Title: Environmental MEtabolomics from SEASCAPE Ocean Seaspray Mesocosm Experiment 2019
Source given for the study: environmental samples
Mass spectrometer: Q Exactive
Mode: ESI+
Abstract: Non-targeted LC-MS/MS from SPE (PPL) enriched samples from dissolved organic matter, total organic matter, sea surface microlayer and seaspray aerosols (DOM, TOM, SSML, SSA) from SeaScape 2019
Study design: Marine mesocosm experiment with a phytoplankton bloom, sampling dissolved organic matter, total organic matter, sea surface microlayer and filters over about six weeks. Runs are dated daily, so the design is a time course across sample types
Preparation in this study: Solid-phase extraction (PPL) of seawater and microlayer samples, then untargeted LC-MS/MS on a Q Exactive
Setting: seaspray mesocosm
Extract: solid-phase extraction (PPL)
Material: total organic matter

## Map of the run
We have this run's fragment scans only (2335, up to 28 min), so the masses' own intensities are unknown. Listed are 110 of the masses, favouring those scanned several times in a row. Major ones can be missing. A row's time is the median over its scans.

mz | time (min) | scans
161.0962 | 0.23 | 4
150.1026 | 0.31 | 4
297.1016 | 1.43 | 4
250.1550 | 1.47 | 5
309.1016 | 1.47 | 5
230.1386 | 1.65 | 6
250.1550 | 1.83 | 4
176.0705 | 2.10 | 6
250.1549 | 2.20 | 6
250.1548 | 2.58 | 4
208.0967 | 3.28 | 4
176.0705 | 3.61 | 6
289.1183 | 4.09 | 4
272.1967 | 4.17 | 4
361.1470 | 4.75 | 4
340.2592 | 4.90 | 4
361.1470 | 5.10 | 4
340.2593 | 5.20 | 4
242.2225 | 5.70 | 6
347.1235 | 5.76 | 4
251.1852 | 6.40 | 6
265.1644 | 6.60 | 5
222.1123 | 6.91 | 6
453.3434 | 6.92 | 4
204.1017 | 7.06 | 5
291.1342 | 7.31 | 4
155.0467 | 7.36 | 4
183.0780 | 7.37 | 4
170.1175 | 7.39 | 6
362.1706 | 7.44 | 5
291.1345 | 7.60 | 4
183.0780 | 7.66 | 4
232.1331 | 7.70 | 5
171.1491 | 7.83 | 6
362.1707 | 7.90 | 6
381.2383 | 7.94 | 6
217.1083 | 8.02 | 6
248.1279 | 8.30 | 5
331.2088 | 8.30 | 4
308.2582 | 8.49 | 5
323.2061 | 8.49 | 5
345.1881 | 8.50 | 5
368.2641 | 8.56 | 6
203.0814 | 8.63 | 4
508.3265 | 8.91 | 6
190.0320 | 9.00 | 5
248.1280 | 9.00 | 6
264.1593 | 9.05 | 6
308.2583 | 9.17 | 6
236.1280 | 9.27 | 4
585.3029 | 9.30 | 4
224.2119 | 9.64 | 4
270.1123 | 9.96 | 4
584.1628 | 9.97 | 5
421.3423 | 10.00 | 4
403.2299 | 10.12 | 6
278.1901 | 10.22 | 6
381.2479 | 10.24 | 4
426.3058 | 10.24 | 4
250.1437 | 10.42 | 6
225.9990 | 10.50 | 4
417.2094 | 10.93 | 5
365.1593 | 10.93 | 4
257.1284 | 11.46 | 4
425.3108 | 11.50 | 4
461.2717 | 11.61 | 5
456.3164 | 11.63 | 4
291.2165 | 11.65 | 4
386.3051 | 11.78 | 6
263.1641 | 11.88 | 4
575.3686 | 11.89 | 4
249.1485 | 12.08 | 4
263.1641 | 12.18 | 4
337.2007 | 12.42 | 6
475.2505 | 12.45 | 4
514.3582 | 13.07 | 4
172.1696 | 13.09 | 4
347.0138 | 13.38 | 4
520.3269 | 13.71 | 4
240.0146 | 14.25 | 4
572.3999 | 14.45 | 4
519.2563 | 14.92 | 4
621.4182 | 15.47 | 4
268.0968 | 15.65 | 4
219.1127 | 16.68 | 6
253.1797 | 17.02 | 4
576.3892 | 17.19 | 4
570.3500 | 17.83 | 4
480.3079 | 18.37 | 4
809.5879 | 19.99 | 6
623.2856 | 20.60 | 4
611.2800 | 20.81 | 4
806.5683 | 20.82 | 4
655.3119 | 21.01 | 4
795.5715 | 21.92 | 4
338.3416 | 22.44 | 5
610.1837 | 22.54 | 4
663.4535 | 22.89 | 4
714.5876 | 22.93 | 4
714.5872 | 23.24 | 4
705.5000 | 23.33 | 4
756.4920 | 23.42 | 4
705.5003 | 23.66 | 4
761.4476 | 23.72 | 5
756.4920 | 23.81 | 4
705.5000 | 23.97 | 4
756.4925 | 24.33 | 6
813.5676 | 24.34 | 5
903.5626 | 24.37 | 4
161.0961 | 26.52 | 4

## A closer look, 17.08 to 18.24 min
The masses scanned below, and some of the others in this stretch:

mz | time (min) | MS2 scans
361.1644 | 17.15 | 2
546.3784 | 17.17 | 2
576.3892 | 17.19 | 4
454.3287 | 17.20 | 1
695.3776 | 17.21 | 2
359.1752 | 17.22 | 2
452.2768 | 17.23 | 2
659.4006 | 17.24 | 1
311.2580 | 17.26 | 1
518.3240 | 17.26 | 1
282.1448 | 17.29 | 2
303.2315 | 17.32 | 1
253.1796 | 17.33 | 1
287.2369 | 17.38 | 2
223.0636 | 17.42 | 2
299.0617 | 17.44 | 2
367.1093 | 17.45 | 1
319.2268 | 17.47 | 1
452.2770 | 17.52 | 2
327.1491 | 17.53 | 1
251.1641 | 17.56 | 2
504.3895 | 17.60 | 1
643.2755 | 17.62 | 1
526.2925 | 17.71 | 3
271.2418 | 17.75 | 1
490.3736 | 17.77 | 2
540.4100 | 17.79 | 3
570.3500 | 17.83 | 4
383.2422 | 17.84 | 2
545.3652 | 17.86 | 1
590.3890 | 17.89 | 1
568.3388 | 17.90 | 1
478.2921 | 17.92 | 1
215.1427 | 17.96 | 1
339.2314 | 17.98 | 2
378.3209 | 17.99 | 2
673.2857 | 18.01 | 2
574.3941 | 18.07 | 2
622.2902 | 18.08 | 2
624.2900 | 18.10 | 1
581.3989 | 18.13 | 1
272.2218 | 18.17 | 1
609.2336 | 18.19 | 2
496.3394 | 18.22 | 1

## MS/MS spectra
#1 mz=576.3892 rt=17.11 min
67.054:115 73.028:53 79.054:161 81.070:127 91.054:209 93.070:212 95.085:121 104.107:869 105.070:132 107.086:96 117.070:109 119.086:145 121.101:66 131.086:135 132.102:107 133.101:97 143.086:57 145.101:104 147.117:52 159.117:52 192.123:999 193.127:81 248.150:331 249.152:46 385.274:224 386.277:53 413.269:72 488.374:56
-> Ion formula probably C33H54NO7+. (p = 0.82).
Peak assignments:
  m/z 488.374 C30H50NO4+ (loss of C3H4O3)
  m/z 413.269 C26H37O4+
  m/z 385.274 C25H37O3+
  m/z 248.150 C11H22NO5+
  m/z 192.123 C8H18NO4+
  m/z 159.117 C12H15+
  m/z 147.117 C11H15+
  m/z 145.101 C11H13+
  m/z 143.086 C11H11+
  m/z 133.101 C10H13+
  m/z 132.102 C6H14NO2+
  m/z 131.086 C10H11+
  m/z 121.101 C9H13+
  m/z 119.086 C9H11+
  m/z 117.070 C9H9+
  m/z 107.086 C8H11+
  m/z 105.070 C8H9+
  m/z 104.107 C5H14NO+
  m/z 95.085 C7H11+
  m/z 93.070 C7H9+
  m/z 91.054 C7H7+
  m/z 81.070 C6H9+
  m/z 79.054 C6H7+
  m/z 73.028 C3H5O2+
  m/z 67.054 C5H7+

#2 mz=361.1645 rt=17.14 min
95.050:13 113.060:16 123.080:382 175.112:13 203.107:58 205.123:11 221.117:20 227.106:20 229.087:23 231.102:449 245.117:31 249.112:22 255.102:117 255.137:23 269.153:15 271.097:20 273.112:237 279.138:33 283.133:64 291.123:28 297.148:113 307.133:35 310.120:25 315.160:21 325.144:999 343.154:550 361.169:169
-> Ion formula C20H25O6+; adduct and structure open. Possibly formed in the source. (p = 1.00).
Peak assignments:
  m/z 361.169 C20H25O6+ (precursor)
  m/z 343.154 C20H23O5+ (loss of H2O)
  m/z 325.144 C20H21O4+ (loss of 2 H2O)
  m/z 297.148 C19H21O3+ (loss of CH2O2 + H2O)
  m/z 283.133 C18H19O3+ (loss of C2H6O3)
  m/z 273.112 C16H17O4+ (loss of C4H8O2)
  m/z 255.102 C16H15O3+
  m/z 231.102 C14H15O3+
  m/z 203.107 C13H15O2+
  m/z 123.080 C8H11O+

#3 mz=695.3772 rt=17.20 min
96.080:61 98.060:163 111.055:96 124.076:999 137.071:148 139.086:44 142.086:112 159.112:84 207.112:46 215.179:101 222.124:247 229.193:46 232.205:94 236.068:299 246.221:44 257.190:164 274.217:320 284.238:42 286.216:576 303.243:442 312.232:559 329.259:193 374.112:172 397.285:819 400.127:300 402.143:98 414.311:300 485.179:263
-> Low-mass fragments fit 159.112 C7H15N2O2+, 142.086 C7H12NO2+, 137.071 C7H9N2O+, 124.076 C7H10NO+, 111.055 C5H7N2O+, 98.060 C5H8NO+, 96.080 C6H10N+. No formula scored well. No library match.

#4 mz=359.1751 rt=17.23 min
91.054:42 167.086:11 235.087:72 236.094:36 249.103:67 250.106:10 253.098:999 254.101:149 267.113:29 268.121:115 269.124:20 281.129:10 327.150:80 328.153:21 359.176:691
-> Ion C23H23N2O2+, likely [M+H]+ of C23H22N2O2; structure open. (p = 0.88).
Peak assignments:
  m/z 359.176 C23H23N2O2+ (precursor)
  m/z 327.150 C22H19N2O+ (loss of CH4O)
  m/z 268.121 C16H16N2O2+•
  m/z 253.098 C15H13N2O2+
  m/z 249.103 C16H13N2O+
  m/z 235.087 C15H11N2O+
  m/z 91.054 C7H7+

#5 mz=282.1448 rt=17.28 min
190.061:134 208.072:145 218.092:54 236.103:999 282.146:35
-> [M+H]+ of C13H19N3O4; best candidate, uncertain: CCOC(=O)C(=CNc1cc(C)nn1C)C(=O)OCC. (p = 0.52).
Possible structures for C13H19N3O4 [M+H]+ (probability):
  CCOC(=O)C(=CNc1cc(C)nn1C)C(=O)OCC, p=0.52
  CCOC(=O)C(=CNc1ccnn1CC)C(=O)OCC, p=0.06
  CCOC(=O)Nc1cc(NC(=O)OCC)c(C)nc1C, p=0.05
  not listed, p=0.37
Peak assignments:
  m/z 282.146 C13H20N3O4+ (precursor)
  m/z 236.103 C11H14N3O3+ (loss of C2H6O)
  m/z 218.092 C11H12N3O2+
  m/z 208.072 C9H10N3O3+ (loss of C4H10O)

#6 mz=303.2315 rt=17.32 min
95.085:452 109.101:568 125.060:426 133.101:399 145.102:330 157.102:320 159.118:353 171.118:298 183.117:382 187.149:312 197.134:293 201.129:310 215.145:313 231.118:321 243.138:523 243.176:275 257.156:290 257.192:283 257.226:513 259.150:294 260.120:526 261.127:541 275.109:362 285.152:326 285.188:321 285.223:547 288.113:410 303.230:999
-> Ion formula C20H31O2+; adduct and structure open.

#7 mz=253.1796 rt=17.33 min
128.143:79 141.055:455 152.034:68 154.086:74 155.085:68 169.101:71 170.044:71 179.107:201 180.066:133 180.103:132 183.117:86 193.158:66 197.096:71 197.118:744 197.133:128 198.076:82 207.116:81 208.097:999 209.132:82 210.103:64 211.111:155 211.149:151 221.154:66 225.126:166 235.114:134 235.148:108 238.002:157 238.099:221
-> Ion C15H25O3+, likely [M+H]+ of C15H24O3; structure open.

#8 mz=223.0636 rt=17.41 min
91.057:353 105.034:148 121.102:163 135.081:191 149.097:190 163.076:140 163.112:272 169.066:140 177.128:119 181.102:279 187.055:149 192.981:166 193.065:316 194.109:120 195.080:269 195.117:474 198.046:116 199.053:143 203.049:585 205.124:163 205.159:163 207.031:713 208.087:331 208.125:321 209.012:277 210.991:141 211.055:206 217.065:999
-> Low-mass fragments fit 135.081 C9H11O+. No formula scored well. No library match.

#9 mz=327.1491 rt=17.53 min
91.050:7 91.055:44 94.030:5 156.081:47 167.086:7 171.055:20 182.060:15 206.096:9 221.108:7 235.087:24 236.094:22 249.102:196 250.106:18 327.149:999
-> Ion C22H19N2O+, likely [M+H]+ of C22H18N2O; structure open. (p = 0.96).
Peak assignments:
  m/z 327.149 C22H19N2O+ (precursor)
  m/z 249.102 C16H13N2O+ (loss of C6H6)
  m/z 236.094 C15H12N2O+•
  m/z 235.087 C15H11N2O+ (loss of C7H8)
  m/z 206.096 C15H12N+
  m/z 182.060 C12H8NO+
  m/z 171.055 C10H7N2O+
  m/z 156.081 C11H10N+

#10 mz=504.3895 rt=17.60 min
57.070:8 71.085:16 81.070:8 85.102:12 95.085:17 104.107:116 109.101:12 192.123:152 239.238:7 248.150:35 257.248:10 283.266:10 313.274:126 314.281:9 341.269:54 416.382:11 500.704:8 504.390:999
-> Level 4: C27H54NO7+.
Peak assignments:
  m/z 504.390 C27H54NO7+ (precursor)
  m/z 341.269 C20H37O4+
  m/z 313.274 C19H37O3+
  m/z 257.248 C16H33O2+
  m/z 248.150 C11H22NO5+
  m/z 239.238 C16H31O+
  m/z 192.123 C8H18NO4+
  m/z 109.101 C8H13+
  m/z 95.085 C7H11+
  m/z 85.102 C6H13+
  m/z 81.070 C6H9+
  m/z 71.085 C5H11+
  m/z 57.070 C4H9+

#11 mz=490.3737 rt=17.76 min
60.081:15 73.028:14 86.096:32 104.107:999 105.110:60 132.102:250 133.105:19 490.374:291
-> Likely LDGCC 16:0, CCCCCCCCCCCCCCCC(=O)OCC(O)COC(OCC[N+](C)(C)C)C(=O)[O-] or a close isomer (C26H51NO7, [M+H]+). (p = 0.84).
Peak assignments:
  m/z 490.374 C26H52NO7+ (precursor)
  m/z 132.102 C6H14NO2+
  m/z 104.107 C5H14NO+

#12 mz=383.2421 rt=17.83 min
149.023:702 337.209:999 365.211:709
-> Ion formula probably C21H35O6+. A better scan would help confirm this.

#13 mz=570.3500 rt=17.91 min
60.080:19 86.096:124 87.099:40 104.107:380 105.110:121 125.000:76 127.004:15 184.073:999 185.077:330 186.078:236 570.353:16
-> Low-mass fragments fit 104.107 C5H14NO+, 86.096 C5H12N+. Often a marker: 104.107 (choline); isomers are possible. No formula scored well. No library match.

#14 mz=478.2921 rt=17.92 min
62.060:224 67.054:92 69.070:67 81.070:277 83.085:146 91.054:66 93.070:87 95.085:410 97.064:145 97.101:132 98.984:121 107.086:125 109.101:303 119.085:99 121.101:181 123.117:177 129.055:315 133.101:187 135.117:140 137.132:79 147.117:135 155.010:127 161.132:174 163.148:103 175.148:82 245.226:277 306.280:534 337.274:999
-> Fragments are those of a lysophosphatidylethanolamine. Mass fits LPE 18:2, C23H44NO7P, as [M+H]+.
Peak assignments:
  m/z 337.274 C21H37O3+
  m/z 306.280 C20H36NO+
  m/z 245.226 C18H29+
  m/z 175.148 C13H19+
  m/z 163.148 C12H19+
  m/z 161.132 C12H17+
  m/z 155.010 C3H8O5P+
  m/z 147.117 C11H15+
  m/z 137.132 C10H17+
  m/z 135.117 C10H15+
  m/z 133.101 C10H13+
  m/z 129.055 C6H9O3+
  m/z 123.117 C9H15+
  m/z 121.101 C9H13+
  m/z 119.085 C9H11+
  m/z 109.101 C8H13+
  m/z 107.086 C8H11+
  m/z 98.984 H4O4P+
  m/z 97.101 C7H13+
  m/z 97.064 C6H9O+
  m/z 95.085 C7H11+
  m/z 93.070 C7H9+
  m/z 91.054 C7H7+
  m/z 83.085 C6H11+
  m/z 81.070 C6H9+
  m/z 69.070 C5H9+
  m/z 67.054 C5H7+
  m/z 62.060 C2H8NO+

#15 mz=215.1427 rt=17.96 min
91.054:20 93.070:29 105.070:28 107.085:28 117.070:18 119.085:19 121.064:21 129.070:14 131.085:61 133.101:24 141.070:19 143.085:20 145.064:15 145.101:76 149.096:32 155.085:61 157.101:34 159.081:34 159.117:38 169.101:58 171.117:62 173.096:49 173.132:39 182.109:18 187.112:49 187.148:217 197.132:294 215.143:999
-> Ion formula C15H19O+; adduct and structure open. (p = 1.00). Likely class: Prenol lipids.
Peak assignments:
  m/z 215.143 C15H19O+ (precursor)
  m/z 197.132 C15H17+ (loss of H2O)
  m/z 187.148 C14H19+ (loss of CO)
  m/z 187.112 C13H15O+ (loss of C2H4)
  m/z 173.132 C13H17+ (loss of C2H2O)
  m/z 173.096 C12H13O+ (loss of C3H6)
  m/z 171.117 C13H15+ (loss of C2H4O)
  m/z 169.101 C13H13+ (loss of C2H6O)
  m/z 159.117 C12H15+ (loss of C3H4O)
  m/z 159.081 C11H11O+ (loss of C4H8)
  m/z 157.101 C12H13+ (loss of C3H6O)
  m/z 155.085 C12H11+ (loss of C3H8O)
  m/z 149.096 C10H13O+ (loss of C5H6)
  m/z 145.101 C11H13+ (loss of C4H6O)
  m/z 145.064 C10H9O+ (loss of C5H10)
  m/z 143.085 C11H11+ (loss of C4H8O)
  m/z 141.070 C11H9+ (loss of C4H10O)
  m/z 133.101 C10H13+ (loss of C5H6O)
  m/z 131.085 C10H11+ (loss of C5H8O)
  m/z 129.070 C10H9+ (loss of C5H10O)
  m/z 121.064 C8H9O+ (loss of C7H10)
  m/z 119.085 C9H11+ (loss of C6H8O)
  m/z 117.070 C9H9+ (loss of C6H10O)
  m/z 107.085 C8H11+
  m/z 105.070 C8H9+
  m/z 93.070 C7H9+
  m/z 91.054 C7H7+

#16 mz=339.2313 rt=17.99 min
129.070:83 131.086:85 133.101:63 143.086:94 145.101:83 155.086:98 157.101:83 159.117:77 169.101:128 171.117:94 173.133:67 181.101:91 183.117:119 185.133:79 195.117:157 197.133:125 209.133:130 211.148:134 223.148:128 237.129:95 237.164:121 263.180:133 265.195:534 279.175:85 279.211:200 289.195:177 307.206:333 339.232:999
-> Ion formula C23H31O2+; adduct and structure open. (p = 0.99).
Peak assignments:
  m/z 339.232 C23H31O2+ (precursor)
  m/z 307.206 C22H27O+ (loss of CH4O)
  m/z 289.195 C22H25+
  m/z 279.211 C21H27+ (loss of C2H4O2)
  m/z 265.195 C20H25+ (loss of C3H6O2)
  m/z 263.180 C20H23+ (loss of C3H8O2)
  m/z 237.164 C18H21+
  m/z 223.148 C17H19+
  m/z 211.148 C16H19+
  m/z 209.133 C16H17+
  m/z 197.133 C15H17+
  m/z 195.117 C15H15+
  m/z 185.133 C14H17+
  m/z 183.117 C14H15+
  m/z 181.101 C14H13+
  m/z 173.133 C13H17+
  m/z 171.117 C13H15+
  m/z 169.101 C13H13+
  m/z 159.117 C12H15+
  m/z 157.101 C12H13+
  m/z 155.086 C12H11+
  m/z 145.101 C11H13+
  m/z 143.086 C11H11+
  m/z 133.101 C10H13+
  m/z 131.086 C10H11+
  m/z 129.070 C10H9+

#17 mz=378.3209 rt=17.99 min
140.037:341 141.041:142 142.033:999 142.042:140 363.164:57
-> Ion formula probably C20H44NO5+. A better scan would help confirm this.

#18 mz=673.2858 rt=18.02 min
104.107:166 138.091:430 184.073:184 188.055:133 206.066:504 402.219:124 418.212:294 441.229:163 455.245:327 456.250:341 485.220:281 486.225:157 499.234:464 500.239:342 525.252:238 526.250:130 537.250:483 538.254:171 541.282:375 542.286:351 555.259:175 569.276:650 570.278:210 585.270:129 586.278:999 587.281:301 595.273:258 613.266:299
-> Ion C36H41N4O9+, likely [M+H]+ of C36H40N4O9; structure open. (p = 0.73).
Peak assignments:
  m/z 613.266 C34H37N4O7+ (loss of C2H4O2)
  m/z 585.270 C33H37N4O6+ (loss of C3H4O3)
  m/z 541.282 C32H37N4O4+
  m/z 526.250 C35H32N3O2+
  m/z 525.252 C33H35NO5+•
  m/z 500.239 C26H34N3O7+
  m/z 485.220 C30H31NO5+•
  m/z 455.245 C28H31N4O2+
  m/z 441.229 C27H29N4O2+
  m/z 418.212 C25H28N3O3+
  m/z 402.219 C27H30O3+•
  m/z 206.066 C7H12NO6+
  m/z 188.055 C7H10NO5+
  m/z 138.091 C8H12NO+
  m/z 104.107 C5H14NO+

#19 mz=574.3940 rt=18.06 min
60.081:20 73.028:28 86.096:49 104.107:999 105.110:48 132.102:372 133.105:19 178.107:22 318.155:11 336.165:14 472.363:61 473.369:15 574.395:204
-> Ion formula probably C30H56NO9+. A better scan would help confirm this. (p = 0.74).
Peak assignments:
  m/z 574.395 C30H56NO9+ (precursor)
  m/z 472.363 C26H50NO6+
  m/z 132.102 C6H14NO2+
  m/z 104.107 C5H14NO+
  m/z 86.096 C5H12N+

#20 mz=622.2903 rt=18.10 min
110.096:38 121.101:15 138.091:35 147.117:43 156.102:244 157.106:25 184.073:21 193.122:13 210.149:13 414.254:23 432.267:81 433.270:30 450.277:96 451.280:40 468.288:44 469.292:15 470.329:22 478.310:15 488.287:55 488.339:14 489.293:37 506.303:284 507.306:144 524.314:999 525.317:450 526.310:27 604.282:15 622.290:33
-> Losses from the precursor: H3PO4 to 524.314. Low-mass fragments fit 156.102 C8H14NO2+. No formula scored well. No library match.

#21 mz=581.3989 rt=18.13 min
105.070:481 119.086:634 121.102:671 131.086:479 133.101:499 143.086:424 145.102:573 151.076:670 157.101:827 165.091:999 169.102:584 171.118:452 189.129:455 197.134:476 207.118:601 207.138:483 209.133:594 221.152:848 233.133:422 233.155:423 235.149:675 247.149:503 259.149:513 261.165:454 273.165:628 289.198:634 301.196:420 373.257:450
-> Ion C40H53O3+, likely [M+H]+ of C40H52O3; structure open. (p = 0.80). Likely class: Prenol lipids.
Peak assignments:
  m/z 259.149 C20H19+
  m/z 247.149 C19H19+
  m/z 233.133 C18H17+
  m/z 209.133 C16H17+
  m/z 207.138 C13H19O2+
  m/z 169.102 C13H13+
  m/z 165.091 C10H13O2+
  m/z 157.101 C12H13+
  m/z 151.076 C9H11O2+
  m/z 145.102 C11H13+
  m/z 143.086 C11H11+
  m/z 133.101 C10H13+
  m/z 131.086 C10H11+
  m/z 121.102 C9H13+
  m/z 119.086 C9H11+
  m/z 105.070 C8H9+

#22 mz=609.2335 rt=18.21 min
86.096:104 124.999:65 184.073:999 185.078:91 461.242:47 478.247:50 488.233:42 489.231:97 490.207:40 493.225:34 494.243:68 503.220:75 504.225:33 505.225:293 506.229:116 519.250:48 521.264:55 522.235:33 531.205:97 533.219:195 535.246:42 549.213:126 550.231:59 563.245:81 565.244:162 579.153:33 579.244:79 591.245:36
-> Losses from the precursor: CO2 to 565.244, C2H4O2 to 549.213. Low-mass fragments fit 86.096 C5H12N+. No formula scored well. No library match.

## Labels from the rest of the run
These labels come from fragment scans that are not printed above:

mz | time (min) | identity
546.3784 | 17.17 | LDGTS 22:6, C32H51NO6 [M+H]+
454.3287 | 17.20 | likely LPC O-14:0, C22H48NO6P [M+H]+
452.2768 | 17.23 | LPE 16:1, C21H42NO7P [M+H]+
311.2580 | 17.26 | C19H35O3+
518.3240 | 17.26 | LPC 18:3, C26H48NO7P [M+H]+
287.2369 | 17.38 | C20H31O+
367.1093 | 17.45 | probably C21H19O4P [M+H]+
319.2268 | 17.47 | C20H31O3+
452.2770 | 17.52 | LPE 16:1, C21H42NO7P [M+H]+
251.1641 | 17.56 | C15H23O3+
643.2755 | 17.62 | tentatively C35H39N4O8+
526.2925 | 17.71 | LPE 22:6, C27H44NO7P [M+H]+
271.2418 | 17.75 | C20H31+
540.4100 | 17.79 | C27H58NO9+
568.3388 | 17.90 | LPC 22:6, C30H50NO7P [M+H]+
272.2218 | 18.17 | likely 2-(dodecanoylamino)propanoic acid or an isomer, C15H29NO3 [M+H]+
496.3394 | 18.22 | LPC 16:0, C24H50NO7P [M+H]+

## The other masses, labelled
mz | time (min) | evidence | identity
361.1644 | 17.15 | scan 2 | C20H25O6+
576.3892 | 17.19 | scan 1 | tentatively C33H54NO7+
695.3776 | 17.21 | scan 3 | not assigned
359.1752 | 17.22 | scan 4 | probably C23H22N2O2 [M+H]+
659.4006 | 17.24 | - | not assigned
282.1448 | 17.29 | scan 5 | tentatively CCOC(=O)C(=CNc1cc(C)nn1C)C(=O)OCC, C13H19N3O4 [M+H]+
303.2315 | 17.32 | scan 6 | probably C20H31O2+
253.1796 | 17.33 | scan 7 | probably C15H24O3 [M+H]+
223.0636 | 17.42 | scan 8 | not assigned
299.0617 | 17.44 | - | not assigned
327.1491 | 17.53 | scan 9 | probably C22H18N2O [M+H]+
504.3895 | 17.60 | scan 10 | C27H54NO7+
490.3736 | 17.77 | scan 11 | likely LDGCC 16:0 or an isomer, C26H51NO7 [M+H]+
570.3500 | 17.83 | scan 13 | not assigned
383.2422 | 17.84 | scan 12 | tentatively C21H35O6+
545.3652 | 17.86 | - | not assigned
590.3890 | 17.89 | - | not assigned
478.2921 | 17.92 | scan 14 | LPE 18:2, C23H44NO7P [M+H]+
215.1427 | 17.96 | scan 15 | C15H19O+
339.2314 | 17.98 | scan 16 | C23H31O2+
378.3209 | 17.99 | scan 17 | tentatively C20H44NO5+
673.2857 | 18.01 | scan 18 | probably C36H40N4O9 [M+H]+
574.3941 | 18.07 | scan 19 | tentatively C30H56NO9+
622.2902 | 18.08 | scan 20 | not assigned
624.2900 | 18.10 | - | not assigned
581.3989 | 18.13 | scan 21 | probably C40H52O3 [M+H]+
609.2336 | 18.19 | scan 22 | not assigned